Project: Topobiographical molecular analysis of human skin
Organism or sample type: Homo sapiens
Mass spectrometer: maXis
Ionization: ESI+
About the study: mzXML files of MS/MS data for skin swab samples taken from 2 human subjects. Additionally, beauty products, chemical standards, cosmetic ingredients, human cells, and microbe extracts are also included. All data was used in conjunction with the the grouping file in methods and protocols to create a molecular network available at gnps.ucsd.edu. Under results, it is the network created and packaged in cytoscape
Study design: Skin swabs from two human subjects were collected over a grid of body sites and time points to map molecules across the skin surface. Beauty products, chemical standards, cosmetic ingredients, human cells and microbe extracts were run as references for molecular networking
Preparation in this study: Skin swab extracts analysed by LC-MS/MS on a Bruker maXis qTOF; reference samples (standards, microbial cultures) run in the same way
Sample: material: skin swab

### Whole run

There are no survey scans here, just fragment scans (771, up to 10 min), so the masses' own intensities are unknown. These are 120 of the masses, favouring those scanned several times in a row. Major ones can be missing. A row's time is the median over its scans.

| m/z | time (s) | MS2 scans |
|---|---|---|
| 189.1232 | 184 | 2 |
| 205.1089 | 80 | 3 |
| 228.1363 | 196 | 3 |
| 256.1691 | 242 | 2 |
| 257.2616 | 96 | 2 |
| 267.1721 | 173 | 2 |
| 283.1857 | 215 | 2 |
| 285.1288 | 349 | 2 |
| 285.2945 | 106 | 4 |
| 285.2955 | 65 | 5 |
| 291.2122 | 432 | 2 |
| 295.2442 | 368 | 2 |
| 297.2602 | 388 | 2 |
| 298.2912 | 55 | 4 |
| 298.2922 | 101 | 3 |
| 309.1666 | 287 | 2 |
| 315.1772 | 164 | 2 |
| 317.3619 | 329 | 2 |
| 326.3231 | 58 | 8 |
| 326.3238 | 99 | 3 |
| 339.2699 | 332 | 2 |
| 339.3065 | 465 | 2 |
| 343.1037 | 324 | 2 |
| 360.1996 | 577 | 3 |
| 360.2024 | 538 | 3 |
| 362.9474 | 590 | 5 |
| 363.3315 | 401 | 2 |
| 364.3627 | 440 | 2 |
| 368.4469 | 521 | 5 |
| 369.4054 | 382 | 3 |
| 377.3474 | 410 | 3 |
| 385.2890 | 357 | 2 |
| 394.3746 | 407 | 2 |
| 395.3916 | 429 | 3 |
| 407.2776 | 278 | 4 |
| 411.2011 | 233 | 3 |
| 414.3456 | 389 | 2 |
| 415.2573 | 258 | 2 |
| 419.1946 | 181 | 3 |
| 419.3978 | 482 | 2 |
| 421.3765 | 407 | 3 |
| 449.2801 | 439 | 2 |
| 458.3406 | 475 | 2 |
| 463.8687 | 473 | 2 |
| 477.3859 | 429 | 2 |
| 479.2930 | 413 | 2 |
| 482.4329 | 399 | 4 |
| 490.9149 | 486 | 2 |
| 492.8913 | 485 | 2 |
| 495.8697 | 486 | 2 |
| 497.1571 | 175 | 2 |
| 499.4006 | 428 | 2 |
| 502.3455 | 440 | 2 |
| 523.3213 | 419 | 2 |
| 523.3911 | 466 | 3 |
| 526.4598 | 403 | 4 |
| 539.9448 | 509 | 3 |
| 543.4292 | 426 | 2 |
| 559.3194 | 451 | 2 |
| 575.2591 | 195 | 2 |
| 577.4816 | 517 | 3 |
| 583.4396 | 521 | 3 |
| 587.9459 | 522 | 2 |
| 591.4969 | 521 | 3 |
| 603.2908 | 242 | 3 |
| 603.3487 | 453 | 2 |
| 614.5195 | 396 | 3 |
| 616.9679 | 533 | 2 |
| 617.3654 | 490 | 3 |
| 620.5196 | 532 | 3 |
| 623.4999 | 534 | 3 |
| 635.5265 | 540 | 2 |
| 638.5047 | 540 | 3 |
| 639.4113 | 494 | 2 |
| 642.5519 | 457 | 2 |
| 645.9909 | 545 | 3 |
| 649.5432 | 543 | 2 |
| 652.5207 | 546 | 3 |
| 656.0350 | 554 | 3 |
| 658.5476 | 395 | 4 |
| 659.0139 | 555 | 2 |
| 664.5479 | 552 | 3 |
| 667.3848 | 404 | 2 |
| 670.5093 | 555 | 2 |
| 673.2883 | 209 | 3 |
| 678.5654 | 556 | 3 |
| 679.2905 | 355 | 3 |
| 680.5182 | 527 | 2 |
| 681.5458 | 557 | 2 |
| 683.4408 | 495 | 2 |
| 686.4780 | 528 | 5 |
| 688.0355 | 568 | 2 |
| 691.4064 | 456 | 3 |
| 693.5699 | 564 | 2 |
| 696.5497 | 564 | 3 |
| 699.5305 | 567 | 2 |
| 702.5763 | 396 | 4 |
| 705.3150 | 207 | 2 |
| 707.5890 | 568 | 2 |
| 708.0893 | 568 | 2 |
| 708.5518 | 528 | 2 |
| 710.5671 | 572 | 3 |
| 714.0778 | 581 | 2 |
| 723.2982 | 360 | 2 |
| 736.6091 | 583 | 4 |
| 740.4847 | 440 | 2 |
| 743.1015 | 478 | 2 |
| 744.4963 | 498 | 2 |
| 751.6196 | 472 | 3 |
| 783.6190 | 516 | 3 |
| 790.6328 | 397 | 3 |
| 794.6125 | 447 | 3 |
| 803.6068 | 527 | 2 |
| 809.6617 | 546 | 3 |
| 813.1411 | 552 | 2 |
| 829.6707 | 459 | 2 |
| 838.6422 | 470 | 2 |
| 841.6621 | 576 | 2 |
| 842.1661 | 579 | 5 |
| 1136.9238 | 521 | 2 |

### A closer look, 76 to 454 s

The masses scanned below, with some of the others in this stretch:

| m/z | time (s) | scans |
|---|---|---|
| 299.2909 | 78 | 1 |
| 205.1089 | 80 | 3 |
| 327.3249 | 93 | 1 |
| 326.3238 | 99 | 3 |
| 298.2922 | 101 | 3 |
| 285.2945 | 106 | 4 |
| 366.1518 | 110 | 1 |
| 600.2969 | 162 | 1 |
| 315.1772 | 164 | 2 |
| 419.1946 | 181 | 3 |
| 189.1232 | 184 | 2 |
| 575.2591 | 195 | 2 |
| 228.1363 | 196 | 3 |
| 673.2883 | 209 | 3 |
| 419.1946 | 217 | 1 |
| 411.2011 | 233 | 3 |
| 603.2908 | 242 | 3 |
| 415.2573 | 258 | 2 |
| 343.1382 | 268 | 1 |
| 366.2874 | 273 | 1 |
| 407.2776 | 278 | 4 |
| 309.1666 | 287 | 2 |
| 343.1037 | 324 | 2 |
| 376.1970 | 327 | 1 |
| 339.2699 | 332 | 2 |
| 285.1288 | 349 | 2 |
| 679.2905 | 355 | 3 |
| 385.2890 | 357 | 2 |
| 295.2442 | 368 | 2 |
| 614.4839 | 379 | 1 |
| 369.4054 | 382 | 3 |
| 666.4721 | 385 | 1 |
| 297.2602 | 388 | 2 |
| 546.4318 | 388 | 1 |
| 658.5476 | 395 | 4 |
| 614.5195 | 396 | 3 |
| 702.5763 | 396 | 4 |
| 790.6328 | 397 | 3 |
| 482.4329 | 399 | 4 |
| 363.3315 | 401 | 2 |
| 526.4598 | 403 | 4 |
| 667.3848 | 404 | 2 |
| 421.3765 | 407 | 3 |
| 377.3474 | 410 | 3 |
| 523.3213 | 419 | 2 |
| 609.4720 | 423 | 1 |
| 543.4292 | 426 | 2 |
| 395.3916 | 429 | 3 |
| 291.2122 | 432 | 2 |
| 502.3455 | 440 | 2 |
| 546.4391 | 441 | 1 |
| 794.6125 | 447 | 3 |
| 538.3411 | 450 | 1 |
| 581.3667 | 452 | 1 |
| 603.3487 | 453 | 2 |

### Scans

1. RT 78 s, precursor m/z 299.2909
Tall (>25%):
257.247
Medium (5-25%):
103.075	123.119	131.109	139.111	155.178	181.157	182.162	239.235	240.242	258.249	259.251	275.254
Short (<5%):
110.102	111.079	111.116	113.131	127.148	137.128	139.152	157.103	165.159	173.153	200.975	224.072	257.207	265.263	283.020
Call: Ion formula probably C19H39O2+. (p = 0.75).
Ranked candidates for C19H38O2 [M+H]+:
  0.18 Isopropyl palmitate, CCCCCCCCCCCCCCCC(=O)OC(C)C
  0.04 Methyl stearate, CCCCCCCCCCCCCCCCCC(=O)OC
  0.78 not listed
Annotated peaks:
  257.247: C16H33O2+ (C3H6 lost)
  239.235: C16H31O+ (C3H8O lost)
  173.153: C10H21O2+
  155.178: C11H23+
  139.111: C9H15O+
  127.148: C9H19+
  113.131: C8H17+
  111.116: C8H15+
  111.079: C7H11O+
  103.075: C5H11O2+

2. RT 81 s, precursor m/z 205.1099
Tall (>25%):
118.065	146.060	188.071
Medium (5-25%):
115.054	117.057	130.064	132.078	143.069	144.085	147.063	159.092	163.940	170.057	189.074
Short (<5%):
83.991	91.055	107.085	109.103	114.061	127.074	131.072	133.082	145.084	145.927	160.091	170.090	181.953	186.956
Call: Reads as calcium adduct ion (CaC6H19N3O2+). This scan alone may not settle the call. (p = 0.55)

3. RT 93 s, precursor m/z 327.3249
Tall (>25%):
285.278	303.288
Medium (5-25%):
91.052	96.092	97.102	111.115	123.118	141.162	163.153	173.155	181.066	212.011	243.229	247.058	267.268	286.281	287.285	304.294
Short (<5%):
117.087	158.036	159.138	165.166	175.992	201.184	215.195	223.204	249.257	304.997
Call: Ion formula probably C21H43O2+. (p = 0.59).
Ranked candidates for C21H42O2 [M+H]+:
  0.18 propyl octadecanoate, CCCCCCCCCCCCCCCCCC(=O)OCCC
  0.04 nonyl dodecanoate, CCCCCCCCCCCC(=O)OCCCCCCCCC
  0.04 propan-2-yl octadecanoate, CCCCCCCCCCCCCCCCCC(=O)OC(C)C
  0.74 not listed
Annotated peaks:
  285.278: C18H37O2+ (C3H6 lost)
  267.268: C18H35O+ (C3H8O lost)
  243.229: C15H31O2+ (C6H12 lost)
  201.184: C12H25O2+
  159.138: C9H19O2+
  141.162: C10H21+
  123.118: C9H15+
  111.115: C8H15+
  97.102: C7H13+

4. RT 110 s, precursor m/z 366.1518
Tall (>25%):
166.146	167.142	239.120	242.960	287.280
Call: Ion formula probably C16H25NNaO7+. This ion alone may not settle the call.

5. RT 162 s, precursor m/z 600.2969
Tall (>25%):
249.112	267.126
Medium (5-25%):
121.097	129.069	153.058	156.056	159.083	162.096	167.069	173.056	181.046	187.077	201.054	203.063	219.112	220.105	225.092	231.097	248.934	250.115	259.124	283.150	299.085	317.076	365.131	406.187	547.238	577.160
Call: Ion formula probably C29H46NO12+. This scan alone may not settle the call. (p = 0.76).
Annotated peaks:
  317.076: C20H13O4+
  283.150: C15H23O5+
  249.112: C14H17O4+
  225.092: C15H13O2+
  201.054: C12H9O3+
  167.069: C9H11O3+
  129.069: C10H9+

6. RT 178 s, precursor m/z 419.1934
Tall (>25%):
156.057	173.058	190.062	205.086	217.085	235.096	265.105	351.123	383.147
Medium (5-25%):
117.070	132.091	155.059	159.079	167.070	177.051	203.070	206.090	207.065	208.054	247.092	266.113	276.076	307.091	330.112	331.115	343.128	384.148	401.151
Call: Likely metal adduct ion. (p = 0.56)

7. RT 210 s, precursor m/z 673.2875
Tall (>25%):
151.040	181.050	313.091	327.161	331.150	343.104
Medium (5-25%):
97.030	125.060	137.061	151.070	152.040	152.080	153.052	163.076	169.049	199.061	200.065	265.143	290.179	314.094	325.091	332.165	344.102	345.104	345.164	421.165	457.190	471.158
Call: Ion formula probably C35H45O13+. (p = 0.58).
Ranked candidates for C35H44O13 [M+H]+:
  0.20 COc1cc(C(=O)OC2C(OCC3(C)CCCC4(C)C5=C(CCC34)C(=O)C3=C(C)C(=O)OC3C5)OC(CO)C(O)C2O)cc(OC)c1O
  0.80 not listed
Annotated peaks:
  471.158: C25H27O9+
  457.190: C18H33O13+
  345.104: C11H21O12+
  343.104: C15H19O9+
  331.150: C19H23O5+
  325.091: C15H17O8+
  313.091: C14H17O8+
  265.143: C15H21O4+
  199.061: C9H11O5+
  181.050: C9H9O4+
  169.049: C8H9O4+
  163.076: C10H11O2+
  137.061: C8H9O2+
  125.060: C7H9O2+

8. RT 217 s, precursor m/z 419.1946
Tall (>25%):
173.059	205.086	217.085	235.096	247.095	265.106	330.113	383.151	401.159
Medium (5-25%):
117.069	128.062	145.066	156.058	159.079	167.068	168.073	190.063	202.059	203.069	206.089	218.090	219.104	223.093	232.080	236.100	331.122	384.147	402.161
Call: Likely metal adduct ion. (p = 0.56)

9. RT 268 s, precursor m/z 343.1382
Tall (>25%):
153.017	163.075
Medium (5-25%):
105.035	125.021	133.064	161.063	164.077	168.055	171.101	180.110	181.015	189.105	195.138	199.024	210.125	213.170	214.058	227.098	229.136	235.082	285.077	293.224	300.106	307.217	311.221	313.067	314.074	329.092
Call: Ion formula probably C16H23O8+. (p = 0.69).
Annotated peaks:
  235.082: C9H15O7+
  199.024: C8H7O6+
  195.138: C12H19O2+
  171.101: C9H15O3+
  163.075: C10H11O2+
  153.017: C7H5O4+
  133.064: C9H9O+
  125.021: C6H5O3+
  105.035: C7H5O+

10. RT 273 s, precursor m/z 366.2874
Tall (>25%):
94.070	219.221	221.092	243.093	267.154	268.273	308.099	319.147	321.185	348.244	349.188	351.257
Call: Ion formula probably C18H40NO6+. This scan alone may not settle the call.

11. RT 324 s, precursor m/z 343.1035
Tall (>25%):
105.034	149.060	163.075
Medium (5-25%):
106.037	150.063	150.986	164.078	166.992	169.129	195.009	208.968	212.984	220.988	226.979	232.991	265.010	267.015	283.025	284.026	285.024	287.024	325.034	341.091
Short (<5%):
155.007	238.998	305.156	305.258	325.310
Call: Reads as calcium adduct ion (CaC18H23O2S+). (p = 0.55)

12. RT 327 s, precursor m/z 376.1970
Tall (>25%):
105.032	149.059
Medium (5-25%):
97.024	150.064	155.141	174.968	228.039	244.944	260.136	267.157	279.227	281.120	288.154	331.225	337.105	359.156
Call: Ion C17H30NO8+, likely [M+NH4]+ of C17H26O8; structure open. (p = 0.82).
Ranked candidates for C17H26O8 [M+NH4]+:
  0.11 O=C(OCCOCCOCCOCCOCCOO)c1ccccc1 (in silico)
  0.89 not listed
Annotated peaks:
  281.120: C11H21O8+ (C6H9N lost)
  267.157: C15H23O4+
  155.141: C10H19O+
  149.059: C9H9O2+
  105.032: C7H5O+

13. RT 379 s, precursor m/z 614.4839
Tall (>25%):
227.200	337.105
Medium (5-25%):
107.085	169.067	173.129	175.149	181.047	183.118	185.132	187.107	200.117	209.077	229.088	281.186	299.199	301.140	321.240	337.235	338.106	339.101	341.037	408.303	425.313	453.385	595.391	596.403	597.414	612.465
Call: Ion formula probably C31H68NO10+. This scan alone may not settle the call.

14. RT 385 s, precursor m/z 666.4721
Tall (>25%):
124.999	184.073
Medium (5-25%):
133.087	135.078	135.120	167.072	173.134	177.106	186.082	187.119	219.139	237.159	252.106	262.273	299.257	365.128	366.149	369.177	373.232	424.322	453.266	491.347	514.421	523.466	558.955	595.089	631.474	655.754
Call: A weak lead: PS O-28:0, C34H68NO9P, [M+H]+. (p = 0.58).
Annotated peaks:
  514.421: C33H56NO3+
  491.347: C26H52O6P+
  373.232: C16H38O7P+
  299.257: C18H35O3+
  237.159: C11H26O3P+
  219.139: C14H19O2+
  135.078: C9H11O+
  124.999: C2H6O4P+

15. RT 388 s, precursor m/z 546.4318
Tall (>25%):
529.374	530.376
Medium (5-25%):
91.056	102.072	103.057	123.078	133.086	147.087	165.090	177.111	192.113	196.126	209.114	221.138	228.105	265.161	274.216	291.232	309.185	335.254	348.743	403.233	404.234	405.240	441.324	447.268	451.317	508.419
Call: Ion formula probably C30H60NO7+. This scan alone may not settle the call. Some main peaks are unassigned, so the spectrum may be mixed.

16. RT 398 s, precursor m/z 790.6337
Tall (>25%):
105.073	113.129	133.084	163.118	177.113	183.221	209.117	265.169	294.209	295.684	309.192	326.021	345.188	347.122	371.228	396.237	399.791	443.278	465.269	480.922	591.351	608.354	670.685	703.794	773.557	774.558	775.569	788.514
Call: Ion formula probably C44H89NO8P+. This scan alone may not settle the call.

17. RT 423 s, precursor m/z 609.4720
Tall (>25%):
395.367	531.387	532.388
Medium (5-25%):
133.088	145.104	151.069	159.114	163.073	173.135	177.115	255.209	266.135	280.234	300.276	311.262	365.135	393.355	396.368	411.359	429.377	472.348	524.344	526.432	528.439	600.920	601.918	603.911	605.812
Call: Ion formula probably C34H66NaO7+. This ion alone may not settle the call.

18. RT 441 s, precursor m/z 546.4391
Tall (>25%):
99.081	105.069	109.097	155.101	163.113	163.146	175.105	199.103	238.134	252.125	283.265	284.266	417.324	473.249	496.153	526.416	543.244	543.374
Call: Ion formula probably C30H60NO7+. This scan alone may not settle the call.

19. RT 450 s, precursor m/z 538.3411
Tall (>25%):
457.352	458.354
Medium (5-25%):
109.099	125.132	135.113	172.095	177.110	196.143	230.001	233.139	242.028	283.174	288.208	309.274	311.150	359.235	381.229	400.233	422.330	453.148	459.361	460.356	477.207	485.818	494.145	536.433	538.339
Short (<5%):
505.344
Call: Ion formula probably C29H48NO8+. This scan alone may not settle the call.

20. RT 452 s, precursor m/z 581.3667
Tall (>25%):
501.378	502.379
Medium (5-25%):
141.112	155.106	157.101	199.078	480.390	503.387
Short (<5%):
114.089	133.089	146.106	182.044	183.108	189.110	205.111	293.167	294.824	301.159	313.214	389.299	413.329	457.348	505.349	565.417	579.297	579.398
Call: Ion formula probably C30H54NaO9+. This ion alone may not settle the call. (p = 0.71).
Annotated peaks:
  413.329: C24H45O5+
  189.110: C9H17O4+
  157.101: C12H13+
  155.106: C9H15O2+

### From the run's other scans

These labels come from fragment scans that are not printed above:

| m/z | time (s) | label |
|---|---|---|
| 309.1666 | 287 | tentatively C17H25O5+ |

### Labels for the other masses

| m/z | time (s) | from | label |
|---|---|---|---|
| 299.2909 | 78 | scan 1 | tentatively C19H39O2+ |
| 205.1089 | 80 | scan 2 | probably a calcium adduct ion |
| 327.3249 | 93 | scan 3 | tentatively C21H43O2+ |
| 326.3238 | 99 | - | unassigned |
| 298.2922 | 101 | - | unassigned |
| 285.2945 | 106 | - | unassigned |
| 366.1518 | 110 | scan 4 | tentatively C16H25NNaO7+ |
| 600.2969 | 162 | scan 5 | tentatively C29H46NO12+ |
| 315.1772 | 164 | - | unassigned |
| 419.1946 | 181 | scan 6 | probably a metal adduct ion |
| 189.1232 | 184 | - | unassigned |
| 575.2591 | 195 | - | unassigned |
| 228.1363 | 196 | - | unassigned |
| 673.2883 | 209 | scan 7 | tentatively C35H45O13+ |
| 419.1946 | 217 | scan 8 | probably a metal adduct ion |
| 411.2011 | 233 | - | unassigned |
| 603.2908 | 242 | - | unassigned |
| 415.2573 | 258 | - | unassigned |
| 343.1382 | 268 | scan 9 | tentatively C16H23O8+ |
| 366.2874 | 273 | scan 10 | tentatively C18H40NO6+ |
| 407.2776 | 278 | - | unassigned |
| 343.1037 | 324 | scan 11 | probably a calcium adduct ion |
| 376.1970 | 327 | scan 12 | probably C17H26O8 [M+NH4]+ |
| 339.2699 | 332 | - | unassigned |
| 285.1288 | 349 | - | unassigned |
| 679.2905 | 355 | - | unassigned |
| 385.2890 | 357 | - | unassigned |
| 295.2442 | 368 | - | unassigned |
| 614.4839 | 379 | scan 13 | tentatively C31H68NO10+ |
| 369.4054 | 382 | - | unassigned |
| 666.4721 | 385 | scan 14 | tentatively PS O-28:0, C34H68NO9P [M+H]+ |
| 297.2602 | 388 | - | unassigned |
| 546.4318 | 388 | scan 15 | tentatively C30H60NO7+ (the spectrum may be mixed), in a PEG-type series, so probably a contaminant |
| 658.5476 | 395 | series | likely an ethoxylated polymer, in a series 44.026 Da apart in neutral mass |
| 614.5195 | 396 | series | likely an ethoxylated polymer, in a series 44.026 Da apart in neutral mass |
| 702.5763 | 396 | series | likely an ethoxylated polymer, in a series 44.026 Da apart in neutral mass |
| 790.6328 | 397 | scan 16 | tentatively C44H89NO8P+, in a PEG-type series, so probably a contaminant |
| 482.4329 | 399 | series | likely an ethoxylated polymer, in a series 44.026 Da apart in neutral mass |
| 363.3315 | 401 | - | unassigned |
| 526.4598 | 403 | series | likely an ethoxylated polymer, in a series 44.026 Da apart in neutral mass |
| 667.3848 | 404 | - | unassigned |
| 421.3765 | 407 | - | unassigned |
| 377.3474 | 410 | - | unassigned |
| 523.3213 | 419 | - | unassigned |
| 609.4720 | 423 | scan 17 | tentatively C34H66NaO7+, in a PEG-type series, so probably a contaminant |
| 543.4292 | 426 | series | likely an ethoxylated polymer, in a series 44.026 Da apart in neutral mass |
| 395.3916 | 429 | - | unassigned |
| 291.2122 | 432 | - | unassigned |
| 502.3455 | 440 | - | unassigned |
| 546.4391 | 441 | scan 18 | tentatively C30H60NO7+ |
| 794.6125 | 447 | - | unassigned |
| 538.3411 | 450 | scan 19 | tentatively C29H48NO8+ |
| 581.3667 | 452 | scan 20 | tentatively C30H54NaO9+ |
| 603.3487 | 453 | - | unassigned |